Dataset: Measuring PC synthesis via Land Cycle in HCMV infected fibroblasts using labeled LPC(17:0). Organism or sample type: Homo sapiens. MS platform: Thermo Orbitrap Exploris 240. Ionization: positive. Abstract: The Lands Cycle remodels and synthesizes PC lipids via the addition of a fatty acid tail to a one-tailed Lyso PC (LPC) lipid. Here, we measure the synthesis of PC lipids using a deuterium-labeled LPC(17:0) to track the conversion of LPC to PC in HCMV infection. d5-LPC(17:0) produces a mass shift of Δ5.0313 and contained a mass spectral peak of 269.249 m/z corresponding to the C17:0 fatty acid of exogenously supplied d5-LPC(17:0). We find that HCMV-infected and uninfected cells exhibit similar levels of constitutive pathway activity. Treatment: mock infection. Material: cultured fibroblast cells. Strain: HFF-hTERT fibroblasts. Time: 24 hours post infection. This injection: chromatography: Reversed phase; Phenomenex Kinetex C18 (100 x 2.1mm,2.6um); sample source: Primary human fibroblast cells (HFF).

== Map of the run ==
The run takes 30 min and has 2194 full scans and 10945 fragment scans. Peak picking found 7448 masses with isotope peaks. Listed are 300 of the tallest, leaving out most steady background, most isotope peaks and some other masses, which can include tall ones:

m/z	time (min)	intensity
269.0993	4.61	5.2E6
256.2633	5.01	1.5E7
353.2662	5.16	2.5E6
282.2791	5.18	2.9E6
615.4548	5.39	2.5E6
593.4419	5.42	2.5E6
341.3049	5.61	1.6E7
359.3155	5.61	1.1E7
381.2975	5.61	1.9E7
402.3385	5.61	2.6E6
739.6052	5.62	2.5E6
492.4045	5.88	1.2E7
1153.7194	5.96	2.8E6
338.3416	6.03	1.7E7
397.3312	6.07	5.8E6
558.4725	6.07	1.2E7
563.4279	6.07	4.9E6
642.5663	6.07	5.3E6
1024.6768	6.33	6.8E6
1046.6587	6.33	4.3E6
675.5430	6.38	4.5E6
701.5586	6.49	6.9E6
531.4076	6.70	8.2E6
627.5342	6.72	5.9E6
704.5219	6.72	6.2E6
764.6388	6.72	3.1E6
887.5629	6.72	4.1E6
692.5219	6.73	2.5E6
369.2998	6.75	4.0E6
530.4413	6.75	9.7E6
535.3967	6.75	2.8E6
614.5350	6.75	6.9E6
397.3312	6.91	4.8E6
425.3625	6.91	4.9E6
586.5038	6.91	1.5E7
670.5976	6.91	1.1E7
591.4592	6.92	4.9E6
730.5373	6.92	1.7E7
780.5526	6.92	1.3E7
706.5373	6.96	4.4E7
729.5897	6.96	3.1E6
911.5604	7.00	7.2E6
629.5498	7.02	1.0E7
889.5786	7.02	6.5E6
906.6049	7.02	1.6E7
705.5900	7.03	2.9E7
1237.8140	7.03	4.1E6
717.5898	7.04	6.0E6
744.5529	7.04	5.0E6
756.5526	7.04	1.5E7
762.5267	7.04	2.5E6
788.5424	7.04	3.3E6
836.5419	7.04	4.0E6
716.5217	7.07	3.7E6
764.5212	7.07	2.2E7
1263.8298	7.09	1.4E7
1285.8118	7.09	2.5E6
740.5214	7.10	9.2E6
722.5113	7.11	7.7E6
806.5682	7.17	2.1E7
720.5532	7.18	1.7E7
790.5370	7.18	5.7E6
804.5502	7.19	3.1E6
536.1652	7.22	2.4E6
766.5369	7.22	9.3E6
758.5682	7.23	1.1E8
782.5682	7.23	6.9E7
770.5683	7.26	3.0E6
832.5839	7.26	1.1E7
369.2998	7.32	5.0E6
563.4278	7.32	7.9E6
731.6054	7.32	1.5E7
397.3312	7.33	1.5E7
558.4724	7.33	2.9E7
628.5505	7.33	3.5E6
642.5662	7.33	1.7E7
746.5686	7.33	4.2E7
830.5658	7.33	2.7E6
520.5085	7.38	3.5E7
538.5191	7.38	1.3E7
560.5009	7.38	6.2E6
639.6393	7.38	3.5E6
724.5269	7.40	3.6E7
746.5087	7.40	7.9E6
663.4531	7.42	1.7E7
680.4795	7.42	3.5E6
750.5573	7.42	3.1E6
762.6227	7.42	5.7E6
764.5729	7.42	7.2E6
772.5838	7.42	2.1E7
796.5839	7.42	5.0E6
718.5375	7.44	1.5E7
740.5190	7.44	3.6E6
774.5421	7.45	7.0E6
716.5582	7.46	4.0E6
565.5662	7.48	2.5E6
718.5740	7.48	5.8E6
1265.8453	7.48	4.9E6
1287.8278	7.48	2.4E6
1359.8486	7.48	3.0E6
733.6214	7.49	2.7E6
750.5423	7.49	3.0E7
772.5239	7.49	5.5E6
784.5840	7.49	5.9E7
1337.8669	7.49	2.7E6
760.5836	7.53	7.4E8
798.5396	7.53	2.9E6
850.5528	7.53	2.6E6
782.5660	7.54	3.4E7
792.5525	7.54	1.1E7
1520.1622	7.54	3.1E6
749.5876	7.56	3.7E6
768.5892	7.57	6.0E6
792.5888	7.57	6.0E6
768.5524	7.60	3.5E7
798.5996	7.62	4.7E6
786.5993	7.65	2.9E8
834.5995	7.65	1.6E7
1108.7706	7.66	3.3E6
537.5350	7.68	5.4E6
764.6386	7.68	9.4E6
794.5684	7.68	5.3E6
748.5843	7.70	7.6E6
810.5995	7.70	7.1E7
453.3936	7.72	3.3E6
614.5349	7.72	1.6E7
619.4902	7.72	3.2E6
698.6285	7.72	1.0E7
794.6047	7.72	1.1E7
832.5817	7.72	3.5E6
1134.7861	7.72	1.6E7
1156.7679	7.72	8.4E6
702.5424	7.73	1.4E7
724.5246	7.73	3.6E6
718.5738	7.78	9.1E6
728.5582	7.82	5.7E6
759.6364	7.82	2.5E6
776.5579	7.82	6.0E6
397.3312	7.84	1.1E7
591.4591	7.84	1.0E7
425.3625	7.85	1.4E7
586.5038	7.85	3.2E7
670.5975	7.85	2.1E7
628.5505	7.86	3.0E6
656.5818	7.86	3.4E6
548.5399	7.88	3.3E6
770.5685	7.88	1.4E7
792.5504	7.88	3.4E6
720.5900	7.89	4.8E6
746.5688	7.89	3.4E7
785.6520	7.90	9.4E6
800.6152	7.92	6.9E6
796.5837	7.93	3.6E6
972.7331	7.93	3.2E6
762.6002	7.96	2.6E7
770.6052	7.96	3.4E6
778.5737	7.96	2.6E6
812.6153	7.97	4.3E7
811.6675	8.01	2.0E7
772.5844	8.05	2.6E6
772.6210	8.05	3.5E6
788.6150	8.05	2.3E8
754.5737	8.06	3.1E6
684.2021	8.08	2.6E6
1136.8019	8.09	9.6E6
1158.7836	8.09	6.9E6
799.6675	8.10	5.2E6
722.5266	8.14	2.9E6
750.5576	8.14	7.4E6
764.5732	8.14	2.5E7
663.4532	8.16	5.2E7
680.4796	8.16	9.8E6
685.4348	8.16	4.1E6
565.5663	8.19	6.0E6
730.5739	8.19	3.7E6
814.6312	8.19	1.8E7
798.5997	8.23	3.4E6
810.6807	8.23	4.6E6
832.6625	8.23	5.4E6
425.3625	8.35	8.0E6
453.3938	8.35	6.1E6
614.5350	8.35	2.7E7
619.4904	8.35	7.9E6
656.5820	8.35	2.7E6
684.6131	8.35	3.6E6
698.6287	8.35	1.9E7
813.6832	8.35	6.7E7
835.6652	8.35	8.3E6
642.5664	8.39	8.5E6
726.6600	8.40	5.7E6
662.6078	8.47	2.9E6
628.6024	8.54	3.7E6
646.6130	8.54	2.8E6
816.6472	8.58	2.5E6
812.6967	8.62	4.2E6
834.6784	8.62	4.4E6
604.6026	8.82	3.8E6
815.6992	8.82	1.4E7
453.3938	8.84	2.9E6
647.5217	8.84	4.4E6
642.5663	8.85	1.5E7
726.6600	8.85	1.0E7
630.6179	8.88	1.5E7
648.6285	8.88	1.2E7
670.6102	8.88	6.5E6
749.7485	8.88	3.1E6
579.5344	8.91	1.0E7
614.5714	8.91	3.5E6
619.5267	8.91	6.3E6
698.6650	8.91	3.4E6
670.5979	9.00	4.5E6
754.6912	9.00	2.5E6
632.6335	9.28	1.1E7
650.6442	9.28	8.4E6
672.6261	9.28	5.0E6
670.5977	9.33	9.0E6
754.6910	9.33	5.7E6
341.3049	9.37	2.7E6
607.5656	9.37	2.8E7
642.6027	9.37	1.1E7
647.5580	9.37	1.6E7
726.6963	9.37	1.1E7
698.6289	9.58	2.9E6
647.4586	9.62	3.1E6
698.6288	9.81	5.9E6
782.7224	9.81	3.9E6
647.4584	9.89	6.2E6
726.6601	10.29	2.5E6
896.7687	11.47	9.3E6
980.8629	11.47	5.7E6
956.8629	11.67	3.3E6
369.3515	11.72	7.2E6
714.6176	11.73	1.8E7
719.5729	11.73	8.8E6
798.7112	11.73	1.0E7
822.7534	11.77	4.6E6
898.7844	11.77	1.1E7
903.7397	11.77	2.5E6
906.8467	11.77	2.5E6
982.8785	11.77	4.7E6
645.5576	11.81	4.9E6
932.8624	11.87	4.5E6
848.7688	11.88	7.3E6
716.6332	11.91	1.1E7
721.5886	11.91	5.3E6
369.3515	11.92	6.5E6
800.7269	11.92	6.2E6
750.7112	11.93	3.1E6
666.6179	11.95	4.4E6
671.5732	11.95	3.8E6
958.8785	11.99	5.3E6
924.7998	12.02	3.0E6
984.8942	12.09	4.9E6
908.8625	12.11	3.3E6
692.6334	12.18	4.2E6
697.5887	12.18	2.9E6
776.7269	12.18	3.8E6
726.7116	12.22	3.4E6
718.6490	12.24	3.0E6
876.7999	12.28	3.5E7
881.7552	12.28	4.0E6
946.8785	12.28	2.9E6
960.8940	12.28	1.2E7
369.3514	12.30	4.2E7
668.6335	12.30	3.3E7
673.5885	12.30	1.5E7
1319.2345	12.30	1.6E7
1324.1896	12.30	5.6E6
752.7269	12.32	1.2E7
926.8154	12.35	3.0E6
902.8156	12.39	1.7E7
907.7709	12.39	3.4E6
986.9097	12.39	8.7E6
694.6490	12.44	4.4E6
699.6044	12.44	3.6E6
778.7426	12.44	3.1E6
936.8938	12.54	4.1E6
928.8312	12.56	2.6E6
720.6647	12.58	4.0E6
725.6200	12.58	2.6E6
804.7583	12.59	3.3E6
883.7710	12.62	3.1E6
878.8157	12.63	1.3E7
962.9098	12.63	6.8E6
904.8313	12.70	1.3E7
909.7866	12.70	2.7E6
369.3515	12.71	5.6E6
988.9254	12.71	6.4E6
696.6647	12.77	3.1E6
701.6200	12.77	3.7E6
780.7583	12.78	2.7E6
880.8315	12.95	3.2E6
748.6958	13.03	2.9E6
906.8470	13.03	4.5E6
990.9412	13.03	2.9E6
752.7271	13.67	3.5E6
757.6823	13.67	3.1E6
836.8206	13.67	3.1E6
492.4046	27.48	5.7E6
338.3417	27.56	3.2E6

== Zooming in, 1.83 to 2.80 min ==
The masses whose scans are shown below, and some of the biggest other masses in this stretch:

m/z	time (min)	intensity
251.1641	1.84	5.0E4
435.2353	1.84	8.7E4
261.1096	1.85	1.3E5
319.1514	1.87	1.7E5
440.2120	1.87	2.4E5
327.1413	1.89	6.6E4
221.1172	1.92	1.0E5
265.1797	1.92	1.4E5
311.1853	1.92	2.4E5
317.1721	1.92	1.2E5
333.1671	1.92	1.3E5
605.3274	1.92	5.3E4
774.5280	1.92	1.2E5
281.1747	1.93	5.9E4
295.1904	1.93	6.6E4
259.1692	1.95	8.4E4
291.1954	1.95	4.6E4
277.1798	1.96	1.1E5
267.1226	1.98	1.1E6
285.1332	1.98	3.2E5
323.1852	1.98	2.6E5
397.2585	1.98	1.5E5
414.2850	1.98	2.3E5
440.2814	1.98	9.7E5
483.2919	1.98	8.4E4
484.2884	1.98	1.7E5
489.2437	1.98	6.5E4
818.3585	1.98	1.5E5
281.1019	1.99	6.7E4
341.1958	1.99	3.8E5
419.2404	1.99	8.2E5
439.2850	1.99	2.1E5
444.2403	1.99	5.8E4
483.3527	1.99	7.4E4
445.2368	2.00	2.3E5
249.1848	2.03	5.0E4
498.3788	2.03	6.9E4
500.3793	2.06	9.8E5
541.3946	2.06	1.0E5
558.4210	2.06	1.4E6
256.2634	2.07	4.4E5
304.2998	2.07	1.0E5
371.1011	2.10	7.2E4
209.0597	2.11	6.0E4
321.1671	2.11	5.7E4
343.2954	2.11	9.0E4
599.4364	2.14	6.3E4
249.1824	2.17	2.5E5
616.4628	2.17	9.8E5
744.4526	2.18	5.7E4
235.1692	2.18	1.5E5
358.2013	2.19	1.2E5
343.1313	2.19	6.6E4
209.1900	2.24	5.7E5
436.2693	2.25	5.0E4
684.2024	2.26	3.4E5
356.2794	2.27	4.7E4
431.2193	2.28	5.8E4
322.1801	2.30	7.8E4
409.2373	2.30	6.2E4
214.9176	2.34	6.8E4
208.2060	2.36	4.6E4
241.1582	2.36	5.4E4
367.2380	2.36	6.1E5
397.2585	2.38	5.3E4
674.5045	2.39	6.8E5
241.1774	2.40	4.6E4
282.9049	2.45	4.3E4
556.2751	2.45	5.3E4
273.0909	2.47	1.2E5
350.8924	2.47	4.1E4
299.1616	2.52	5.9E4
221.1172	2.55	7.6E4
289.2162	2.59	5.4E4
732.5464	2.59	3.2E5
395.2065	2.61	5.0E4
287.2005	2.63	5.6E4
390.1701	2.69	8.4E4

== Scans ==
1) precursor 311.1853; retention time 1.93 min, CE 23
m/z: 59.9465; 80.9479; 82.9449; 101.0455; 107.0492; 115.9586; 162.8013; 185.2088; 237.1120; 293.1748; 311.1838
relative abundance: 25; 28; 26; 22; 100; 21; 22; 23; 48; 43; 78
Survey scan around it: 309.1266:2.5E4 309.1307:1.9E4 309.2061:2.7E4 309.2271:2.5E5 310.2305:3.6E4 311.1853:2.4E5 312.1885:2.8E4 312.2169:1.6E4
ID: Precursor loses H2O to 293.1748. Tentative composition C17H27O5+. This ion alone may not settle the call. Estimated probability 0.79.

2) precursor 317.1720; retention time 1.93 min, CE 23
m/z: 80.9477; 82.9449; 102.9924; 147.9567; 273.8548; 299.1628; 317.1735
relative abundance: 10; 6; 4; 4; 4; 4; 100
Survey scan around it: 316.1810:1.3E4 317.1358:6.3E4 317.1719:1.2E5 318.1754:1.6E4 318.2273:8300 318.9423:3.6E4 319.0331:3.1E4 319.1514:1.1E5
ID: Tentative composition C17H26NaO4+. This ion alone may not settle the call.

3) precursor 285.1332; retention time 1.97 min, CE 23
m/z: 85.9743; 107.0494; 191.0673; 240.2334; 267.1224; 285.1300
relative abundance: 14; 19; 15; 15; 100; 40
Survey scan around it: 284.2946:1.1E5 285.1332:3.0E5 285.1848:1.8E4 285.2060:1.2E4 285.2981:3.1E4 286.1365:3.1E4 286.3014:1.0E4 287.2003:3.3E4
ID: Precursor loses H2O to 267.1224. C14H21O6+; most likely C14H20O6 as [M+H]+. No structure assigned. A better scan would help confirm this. Estimated probability 0.92.
Chance of each structure for C14H20O6 [M+H]+: O=C(CCc1ccc(O)cc1)OCC(CO)(CO)CO (in silico): 0.19; none of these: 0.81

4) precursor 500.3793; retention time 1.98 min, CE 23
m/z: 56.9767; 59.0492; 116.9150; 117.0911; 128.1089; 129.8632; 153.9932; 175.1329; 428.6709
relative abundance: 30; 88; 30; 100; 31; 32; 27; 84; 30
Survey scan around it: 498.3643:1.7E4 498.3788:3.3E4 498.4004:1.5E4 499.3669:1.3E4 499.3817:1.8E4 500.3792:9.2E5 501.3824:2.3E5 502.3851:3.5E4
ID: Tentative composition C24H54NO9+. This ion alone may not settle the call. Estimated probability 0.68.

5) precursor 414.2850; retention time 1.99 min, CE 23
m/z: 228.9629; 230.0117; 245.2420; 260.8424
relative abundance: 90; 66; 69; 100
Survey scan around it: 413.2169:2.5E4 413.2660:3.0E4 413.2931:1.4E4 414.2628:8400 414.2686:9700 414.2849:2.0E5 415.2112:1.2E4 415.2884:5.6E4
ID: Tentative composition C22H40NO6+. A better scan would help confirm this. Some main peaks are unassigned, so the spectrum may be mixed.

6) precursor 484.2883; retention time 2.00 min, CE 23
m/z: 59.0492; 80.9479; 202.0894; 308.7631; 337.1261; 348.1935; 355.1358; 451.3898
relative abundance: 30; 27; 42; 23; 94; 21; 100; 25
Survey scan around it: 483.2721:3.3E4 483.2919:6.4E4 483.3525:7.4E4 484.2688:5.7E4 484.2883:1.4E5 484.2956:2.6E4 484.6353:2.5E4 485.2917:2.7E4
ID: Not annotated. The spectrum may be mixed.

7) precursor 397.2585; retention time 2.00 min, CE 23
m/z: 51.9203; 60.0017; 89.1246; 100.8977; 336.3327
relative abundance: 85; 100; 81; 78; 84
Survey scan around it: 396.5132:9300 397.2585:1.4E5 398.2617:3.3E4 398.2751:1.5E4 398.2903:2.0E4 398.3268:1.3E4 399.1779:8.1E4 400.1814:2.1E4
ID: Tentative composition C22H37O6+. A better scan would help confirm this. Some main peaks are unassigned, so the spectrum may be mixed.

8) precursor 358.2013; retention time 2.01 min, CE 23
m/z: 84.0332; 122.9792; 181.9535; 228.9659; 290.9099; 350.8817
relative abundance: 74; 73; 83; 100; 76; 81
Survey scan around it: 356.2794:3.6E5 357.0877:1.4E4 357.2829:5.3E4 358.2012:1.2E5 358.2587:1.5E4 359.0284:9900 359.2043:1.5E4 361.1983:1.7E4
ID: Tentative composition C21H28NO4+. A better scan would help confirm this.

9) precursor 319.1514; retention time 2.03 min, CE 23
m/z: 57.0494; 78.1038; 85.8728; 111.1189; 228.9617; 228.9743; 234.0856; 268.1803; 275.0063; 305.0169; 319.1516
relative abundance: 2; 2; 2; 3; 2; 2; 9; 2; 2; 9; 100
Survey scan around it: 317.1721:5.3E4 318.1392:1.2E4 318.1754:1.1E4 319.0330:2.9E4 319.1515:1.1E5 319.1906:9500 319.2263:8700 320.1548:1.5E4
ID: Tentative composition C16H24NaO5+. This ion alone may not settle the call.

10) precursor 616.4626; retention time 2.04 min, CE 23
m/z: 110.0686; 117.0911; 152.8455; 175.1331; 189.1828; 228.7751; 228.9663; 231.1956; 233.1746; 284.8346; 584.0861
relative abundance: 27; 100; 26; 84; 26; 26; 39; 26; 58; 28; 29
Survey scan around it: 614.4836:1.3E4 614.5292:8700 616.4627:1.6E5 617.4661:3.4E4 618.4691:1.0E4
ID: Assigned product ions: 233.1746 C12H25O4+, 231.1956 C13H27O3+, 175.1331 C9H19O3+, 117.0911 C6H13O2+. [M+NH4]+ of C30H62O11; a weak lead is PPG (10), CC(O)COC(C)COC(C)COC(C)COC(C)COC(C)COC(C)COC(C)COC(C)COC(C)CO or something close to it. Estimated probability 0.57.
Chance of each structure for C30H62O11 [M+NH4]+: PPG (10), CC(O)COC(C)COC(C)COC(C)COC(C)COC(C)COC(C)COC(C)COC(C)COC(C)CO: 0.20; none of these: 0.80

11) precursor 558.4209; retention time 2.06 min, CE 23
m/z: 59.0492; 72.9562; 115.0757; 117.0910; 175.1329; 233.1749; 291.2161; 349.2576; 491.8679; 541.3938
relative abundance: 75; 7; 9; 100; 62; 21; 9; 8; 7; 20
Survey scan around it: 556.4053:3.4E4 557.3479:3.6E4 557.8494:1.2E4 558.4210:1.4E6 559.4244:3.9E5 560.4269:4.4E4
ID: Precursor loses NH3 to 541.3938. Assigned ions: 233.1749 C12H25O4+, 175.1329 C9H19O3+, 117.0910 C6H13O2+, 59.0492 C3H7O+. [M+NH4]+ of C27H56O10, probably PPG (9), CC(O)COC(C)COC(C)COC(C)COC(C)COC(C)COC(C)COC(C)COC(C)CO. Estimated probability 0.87. Class: Organooxygen compounds.
Chance of each structure for C27H56O10 [M+NH4]+: PPG (9), CC(O)COC(C)COC(C)COC(C)COC(C)COC(C)COC(C)COC(C)COC(C)CO: 0.87; none of these: 0.13

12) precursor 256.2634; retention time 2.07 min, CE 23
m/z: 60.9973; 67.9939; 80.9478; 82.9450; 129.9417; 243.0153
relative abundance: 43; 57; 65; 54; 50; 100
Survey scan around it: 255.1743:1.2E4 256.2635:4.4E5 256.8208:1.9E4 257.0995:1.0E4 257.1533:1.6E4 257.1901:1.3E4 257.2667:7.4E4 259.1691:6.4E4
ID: Tentative composition C16H34NO+. Some main peaks are unassigned, so the spectrum may be mixed.

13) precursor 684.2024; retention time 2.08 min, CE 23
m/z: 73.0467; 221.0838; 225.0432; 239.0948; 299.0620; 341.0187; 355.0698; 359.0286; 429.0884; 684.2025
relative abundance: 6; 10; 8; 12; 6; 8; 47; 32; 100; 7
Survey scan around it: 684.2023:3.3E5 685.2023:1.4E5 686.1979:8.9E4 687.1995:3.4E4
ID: Reads as siloxane background ion. Estimated probability 0.95.

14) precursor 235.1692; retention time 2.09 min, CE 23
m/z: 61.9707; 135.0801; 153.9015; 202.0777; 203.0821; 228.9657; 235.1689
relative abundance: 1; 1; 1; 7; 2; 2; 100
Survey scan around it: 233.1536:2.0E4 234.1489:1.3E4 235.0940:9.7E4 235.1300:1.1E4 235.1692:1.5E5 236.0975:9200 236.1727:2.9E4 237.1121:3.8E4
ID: The ion is C15H23O2+. A better scan would help confirm this.

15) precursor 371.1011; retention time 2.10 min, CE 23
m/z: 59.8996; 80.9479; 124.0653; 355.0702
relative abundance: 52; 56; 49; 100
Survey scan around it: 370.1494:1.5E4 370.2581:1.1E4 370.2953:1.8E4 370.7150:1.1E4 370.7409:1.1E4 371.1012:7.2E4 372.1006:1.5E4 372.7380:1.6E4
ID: Reads as siloxane background ion. A better scan would help confirm this. Estimated probability 0.93.

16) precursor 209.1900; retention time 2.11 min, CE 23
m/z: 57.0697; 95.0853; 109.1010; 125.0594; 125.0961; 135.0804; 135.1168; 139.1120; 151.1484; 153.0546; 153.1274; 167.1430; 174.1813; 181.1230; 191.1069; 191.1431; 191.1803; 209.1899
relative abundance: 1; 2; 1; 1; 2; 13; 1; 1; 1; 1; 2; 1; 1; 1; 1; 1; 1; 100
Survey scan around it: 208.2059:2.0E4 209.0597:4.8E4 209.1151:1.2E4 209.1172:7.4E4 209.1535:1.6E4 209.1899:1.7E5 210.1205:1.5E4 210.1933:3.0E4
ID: Precursor loses C4H8 to 153.1274. Assigned product ions: 153.1274 C10H17O+, 125.0961 C8H13O+, 95.0853 C7H11+. The ion is C14H25O+.

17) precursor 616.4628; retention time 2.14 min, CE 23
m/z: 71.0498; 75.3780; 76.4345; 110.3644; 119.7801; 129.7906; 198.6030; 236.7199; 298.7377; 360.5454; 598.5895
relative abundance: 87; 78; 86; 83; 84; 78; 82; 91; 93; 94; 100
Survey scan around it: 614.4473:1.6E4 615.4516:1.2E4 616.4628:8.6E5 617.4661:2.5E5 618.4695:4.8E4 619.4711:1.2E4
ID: The ion is C30H66NO11+. A better scan would help confirm this. Some main peaks are unassigned, so the spectrum may be mixed.

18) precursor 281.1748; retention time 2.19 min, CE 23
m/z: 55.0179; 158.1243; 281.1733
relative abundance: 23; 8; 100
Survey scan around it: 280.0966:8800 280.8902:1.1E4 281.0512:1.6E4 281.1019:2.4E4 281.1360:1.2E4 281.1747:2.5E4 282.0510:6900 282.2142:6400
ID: Tentative composition C16H25O4+. A better scan would help confirm this. Estimated probability 0.86. The spectrum may be mixed.

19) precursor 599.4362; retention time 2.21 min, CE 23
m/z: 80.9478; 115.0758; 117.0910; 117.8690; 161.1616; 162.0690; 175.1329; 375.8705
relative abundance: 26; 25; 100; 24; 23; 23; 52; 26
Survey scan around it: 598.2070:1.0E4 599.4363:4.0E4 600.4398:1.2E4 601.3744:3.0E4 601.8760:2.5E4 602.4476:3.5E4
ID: Elutes with scan 10, and the two masses fit one molecule, C30H62O11, as [M+NH4]+ there and [M+H]+ here. Assigned ions: 175.1329 C9H19O3+, 117.0910 C6H13O2+, 115.0758 C6H11O2+. [M+H]+ of C30H62O11, probably PPG (10), CC(O)COC(C)COC(C)COC(C)COC(C)COC(C)COC(C)COC(C)COC(C)COC(C)CO. Estimated probability 0.82.
Chance of each structure for C30H62O11 [M+H]+: PPG (10), CC(O)COC(C)COC(C)COC(C)COC(C)COC(C)COC(C)COC(C)COC(C)COC(C)CO: 0.82; CC(O)COC(C)COC(C)COC(C)COC(C)COCC(C)OCC(C)OCC(C)OCC(C)OCC(C)O: 0.07; none of these: 0.11

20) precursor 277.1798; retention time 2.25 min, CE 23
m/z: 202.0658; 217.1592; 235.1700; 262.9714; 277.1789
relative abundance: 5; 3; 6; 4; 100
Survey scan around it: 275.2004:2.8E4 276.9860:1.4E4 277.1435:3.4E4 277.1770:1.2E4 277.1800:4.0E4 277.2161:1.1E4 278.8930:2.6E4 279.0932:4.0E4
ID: Precursor loses C2H2O to 235.1700, C2H4O2 to 217.1592. Assigned ions: 235.1700 C15H23O2+, 217.1592 C15H21O+. Tentative composition C17H25O3+. Estimated probability 0.89. The spectrum may be mixed.
Chance of each structure for C17H24O3 [M+H]+: C=C(C)C1CCC(C)(OC(C)=O)C2CC(=O)C(C)=C2C1: 0.14; CC(=O)OC1C(=O)C(=C(C)C)CC2(C)C1=CCCC2C: 0.07; CC(=O)OCC1=C2CC3CCC(C)C2(CC1=O)C3(C)C: 0.06; CC(=O)OC12CCC(C)C3(CC(=O)C(C)=C3C1)C2(C)C: 0.05; C=C(C)C1CCC2(C)CC(=O)C(OC(C)=O)C(C)=C2C1: 0.04; none of these: 0.64

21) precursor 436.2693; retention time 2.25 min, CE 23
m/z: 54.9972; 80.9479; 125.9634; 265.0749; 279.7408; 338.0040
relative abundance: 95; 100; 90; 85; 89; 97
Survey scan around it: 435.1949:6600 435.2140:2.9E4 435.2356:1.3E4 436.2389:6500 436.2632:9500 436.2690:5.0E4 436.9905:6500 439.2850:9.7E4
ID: Tentative composition C24H38NO6+. This ion alone may not settle the call. Some main peaks are unassigned, so the spectrum may be mixed.

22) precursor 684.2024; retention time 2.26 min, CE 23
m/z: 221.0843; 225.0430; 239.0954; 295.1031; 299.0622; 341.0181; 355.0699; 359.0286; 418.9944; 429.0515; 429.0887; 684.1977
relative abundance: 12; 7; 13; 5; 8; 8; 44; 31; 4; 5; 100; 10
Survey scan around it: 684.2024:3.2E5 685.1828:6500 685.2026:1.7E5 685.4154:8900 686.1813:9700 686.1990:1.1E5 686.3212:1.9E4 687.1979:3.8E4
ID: Reads as siloxane background ion. Estimated probability 0.95.

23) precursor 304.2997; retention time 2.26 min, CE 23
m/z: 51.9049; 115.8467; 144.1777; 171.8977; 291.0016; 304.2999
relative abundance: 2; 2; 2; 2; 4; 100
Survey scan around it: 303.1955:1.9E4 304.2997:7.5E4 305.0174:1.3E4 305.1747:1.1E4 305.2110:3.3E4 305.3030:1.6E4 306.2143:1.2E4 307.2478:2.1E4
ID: Tentative composition C21H38N+.

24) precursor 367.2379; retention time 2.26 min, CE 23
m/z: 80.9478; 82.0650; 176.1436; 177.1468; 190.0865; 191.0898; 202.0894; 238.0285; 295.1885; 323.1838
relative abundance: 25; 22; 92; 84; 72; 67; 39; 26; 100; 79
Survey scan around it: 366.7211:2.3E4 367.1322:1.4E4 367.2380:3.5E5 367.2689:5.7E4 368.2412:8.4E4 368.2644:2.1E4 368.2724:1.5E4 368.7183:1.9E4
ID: Peaks explained: 190.0865 C11H12NO2+, 176.1436 C12H18N+. Tentative composition C23H31N2O2+. Some main peaks are unassigned, so the spectrum may be mixed.

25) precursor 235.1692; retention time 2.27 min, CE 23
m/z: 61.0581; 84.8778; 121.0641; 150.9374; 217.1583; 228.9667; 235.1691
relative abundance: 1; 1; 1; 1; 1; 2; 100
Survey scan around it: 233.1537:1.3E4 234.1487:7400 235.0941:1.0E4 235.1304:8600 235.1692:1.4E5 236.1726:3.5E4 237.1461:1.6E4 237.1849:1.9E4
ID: Precursor loses H2O to 217.1583. Fragments: 217.1583 C15H21O+, 121.0641 C8H9O+. Tentative composition C15H23O2+.

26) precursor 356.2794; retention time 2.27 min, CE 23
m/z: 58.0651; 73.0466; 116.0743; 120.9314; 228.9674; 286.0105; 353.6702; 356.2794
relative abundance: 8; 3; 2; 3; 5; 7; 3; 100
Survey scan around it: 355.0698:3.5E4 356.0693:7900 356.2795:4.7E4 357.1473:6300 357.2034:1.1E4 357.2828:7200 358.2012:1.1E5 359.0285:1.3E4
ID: Tentative composition C20H38NO4+.

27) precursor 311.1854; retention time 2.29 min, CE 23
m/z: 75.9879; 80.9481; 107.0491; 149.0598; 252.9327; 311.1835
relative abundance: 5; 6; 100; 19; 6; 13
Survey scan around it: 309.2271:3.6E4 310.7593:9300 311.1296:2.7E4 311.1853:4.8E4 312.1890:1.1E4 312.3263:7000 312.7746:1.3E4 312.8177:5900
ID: Tentative composition C17H27O5+. This ion alone may not settle the call. Estimated probability 0.75.

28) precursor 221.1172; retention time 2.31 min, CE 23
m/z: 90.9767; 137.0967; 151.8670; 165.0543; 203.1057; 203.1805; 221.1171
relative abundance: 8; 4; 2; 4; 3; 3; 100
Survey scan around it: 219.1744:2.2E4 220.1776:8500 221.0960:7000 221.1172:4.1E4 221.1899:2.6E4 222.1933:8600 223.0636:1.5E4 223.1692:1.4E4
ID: Precursor loses H2O to 203.1057, C4H8 to 165.0543. Assigned ions: 165.0543 C9H9O3+, 137.0967 C9H13O+. Tentative composition C13H17O3+.

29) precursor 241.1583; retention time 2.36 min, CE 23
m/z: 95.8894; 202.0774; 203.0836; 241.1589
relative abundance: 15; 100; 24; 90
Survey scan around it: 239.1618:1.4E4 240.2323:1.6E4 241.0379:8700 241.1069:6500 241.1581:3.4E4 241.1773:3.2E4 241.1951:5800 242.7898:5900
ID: Tentative composition C17H21O+. This ion alone may not settle the call. The spectrum may be mixed.

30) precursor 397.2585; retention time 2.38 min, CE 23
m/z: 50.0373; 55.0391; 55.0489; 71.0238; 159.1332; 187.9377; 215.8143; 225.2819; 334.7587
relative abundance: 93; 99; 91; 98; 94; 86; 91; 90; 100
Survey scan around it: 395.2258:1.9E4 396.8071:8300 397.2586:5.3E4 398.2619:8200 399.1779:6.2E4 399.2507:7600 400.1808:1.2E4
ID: Tentative composition C22H37O6+. A better scan would help confirm this. Some main peaks are unassigned, so the spectrum may be mixed.

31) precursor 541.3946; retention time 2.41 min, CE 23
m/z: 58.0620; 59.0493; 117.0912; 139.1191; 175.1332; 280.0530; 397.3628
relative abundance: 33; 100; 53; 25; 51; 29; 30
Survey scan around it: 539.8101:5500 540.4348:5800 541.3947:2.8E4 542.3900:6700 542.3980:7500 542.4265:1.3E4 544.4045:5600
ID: This mass peaks at the same time as that of scan 11, and the two masses fit one molecule, C27H56O10, as [M+NH4]+ there and [M+H]+ here. Fragments: 117.0912 C6H13O2+, 59.0493 C3H7O+. [M+H]+ of C27H56O10, probably PPG (9), CC(O)COC(C)COC(C)COC(C)COC(C)COC(C)COC(C)COC(C)COC(C)CO. Estimated probability 0.84.
Chance of each structure for C27H56O10 [M+H]+: PPG (9), CC(O)COC(C)COC(C)COC(C)COC(C)COC(C)COC(C)COC(C)COC(C)CO: 0.84; none of these: 0.16

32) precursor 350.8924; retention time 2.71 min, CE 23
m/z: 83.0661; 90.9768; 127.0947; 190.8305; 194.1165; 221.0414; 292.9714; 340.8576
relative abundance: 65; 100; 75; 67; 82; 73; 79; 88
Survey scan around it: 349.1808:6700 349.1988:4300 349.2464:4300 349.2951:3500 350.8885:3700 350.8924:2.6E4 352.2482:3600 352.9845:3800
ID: Reads as inorganic or metal-containing ion. A better scan would help confirm this. Estimated probability 0.78.

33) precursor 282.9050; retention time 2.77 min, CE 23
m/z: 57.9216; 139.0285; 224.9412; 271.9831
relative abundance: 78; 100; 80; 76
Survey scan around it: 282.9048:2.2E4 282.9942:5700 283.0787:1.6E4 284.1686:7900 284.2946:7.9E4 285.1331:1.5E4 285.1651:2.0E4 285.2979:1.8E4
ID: Reads as inorganic or metal-containing ion. Estimated probability 0.65.

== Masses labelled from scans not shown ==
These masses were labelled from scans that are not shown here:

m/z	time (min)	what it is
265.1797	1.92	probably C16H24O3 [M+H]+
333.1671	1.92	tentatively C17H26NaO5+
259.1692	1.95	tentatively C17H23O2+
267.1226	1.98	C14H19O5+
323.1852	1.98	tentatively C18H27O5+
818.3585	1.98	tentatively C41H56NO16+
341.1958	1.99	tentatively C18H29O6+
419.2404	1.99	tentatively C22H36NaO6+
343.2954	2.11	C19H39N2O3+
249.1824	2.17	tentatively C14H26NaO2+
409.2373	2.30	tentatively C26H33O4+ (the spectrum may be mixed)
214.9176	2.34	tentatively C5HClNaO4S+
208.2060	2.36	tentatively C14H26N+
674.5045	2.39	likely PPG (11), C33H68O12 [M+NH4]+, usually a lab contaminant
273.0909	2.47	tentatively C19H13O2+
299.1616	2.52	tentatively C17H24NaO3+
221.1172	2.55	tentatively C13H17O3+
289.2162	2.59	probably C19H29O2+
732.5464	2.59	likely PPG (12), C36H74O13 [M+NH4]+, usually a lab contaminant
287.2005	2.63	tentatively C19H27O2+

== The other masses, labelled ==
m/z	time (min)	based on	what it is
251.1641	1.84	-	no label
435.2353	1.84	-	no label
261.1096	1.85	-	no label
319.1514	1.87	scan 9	tentatively C16H24NaO5+
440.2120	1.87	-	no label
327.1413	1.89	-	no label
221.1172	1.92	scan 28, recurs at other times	tentatively C13H17O3+ (perhaps background, or a peak's tail)
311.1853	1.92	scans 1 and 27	tentatively C17H27O5+
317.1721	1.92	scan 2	tentatively C17H26NaO4+
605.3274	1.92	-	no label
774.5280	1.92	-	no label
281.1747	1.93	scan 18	tentatively C16H25O4+ (the spectrum may be mixed)
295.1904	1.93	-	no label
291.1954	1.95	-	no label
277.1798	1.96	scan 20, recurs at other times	tentatively C17H25O3+ (the spectrum may be mixed) (perhaps background, or a peak's tail)
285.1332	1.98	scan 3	probably C14H20O6 [M+H]+
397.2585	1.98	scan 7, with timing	probably [M+H]+ of the molecule that gives 419.2404 (tentatively C22H36O6)
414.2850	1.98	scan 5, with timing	probably [M+NH4]+ of the molecule that gives 419.2404 (tentatively C22H36O6)
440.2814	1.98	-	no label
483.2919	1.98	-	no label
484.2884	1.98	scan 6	no label
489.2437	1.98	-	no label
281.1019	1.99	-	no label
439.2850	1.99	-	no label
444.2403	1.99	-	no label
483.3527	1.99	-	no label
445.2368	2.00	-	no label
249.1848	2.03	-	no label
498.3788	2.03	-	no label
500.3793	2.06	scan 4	tentatively C24H54NO9+
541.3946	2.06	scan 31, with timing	probably [M+H]+ of the molecule that gives 558.4210 (likely PPG (9)), usually a lab contaminant
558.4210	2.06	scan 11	likely PPG (9), C27H56O10 [M+NH4]+, usually a lab contaminant
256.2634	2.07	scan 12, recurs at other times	tentatively C16H34NO+ (the spectrum may be mixed) (perhaps background, or a peak's tail)
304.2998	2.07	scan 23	tentatively C21H38N+
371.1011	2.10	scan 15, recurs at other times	probably a siloxane background ion (perhaps background, or a peak's tail)
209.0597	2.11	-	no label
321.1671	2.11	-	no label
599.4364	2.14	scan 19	likely PPG (10), C30H62O11 [M+H]+, usually a lab contaminant
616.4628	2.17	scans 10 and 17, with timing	probably [M+NH4]+ of the molecule that gives 599.4364 (likely PPG (10)), usually a lab contaminant
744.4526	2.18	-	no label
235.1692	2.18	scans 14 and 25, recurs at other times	probably C15H23O2+ (perhaps background, or a peak's tail)
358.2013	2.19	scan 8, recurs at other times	tentatively C21H28NO4+ (perhaps background, or a peak's tail)
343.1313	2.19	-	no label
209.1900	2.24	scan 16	probably C14H25O+
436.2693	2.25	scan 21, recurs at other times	tentatively C24H38NO6+ (the spectrum may be mixed) (perhaps background, or a peak's tail)
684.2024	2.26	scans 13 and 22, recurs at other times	probably a siloxane background ion (perhaps background, or a peak's tail)
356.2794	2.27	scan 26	tentatively C20H38NO4+
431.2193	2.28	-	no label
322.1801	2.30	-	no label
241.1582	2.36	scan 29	tentatively C17H21O+ (the spectrum may be mixed)
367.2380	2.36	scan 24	tentatively C23H31N2O2+ (the spectrum may be mixed)
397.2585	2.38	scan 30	tentatively C22H37O6+ (the spectrum may be mixed)
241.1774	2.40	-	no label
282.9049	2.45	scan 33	probably an inorganic or metal-containing ion
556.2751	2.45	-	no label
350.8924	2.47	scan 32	probably an inorganic or metal-containing ion
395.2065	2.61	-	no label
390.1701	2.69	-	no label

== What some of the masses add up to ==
- At 1.99 min, 3 masses probably come from one molecule, C22H36O6: 419.2404 [M+Na]+, 397.2585 [M+H]+ and 414.2850 [M+NH4]+.
- At 2.06 min, 2 masses probably come from one molecule, likely PPG (9) (C27H56O10), usually a lab contaminant: 558.4210 [M+NH4]+ and 541.3946 [M+H]+.
- At 2.14 min, 2 masses probably come from one molecule, likely PPG (10) (C30H62O11), usually a lab contaminant: 599.4364 [M+H]+ and 616.4628 [M+NH4]+.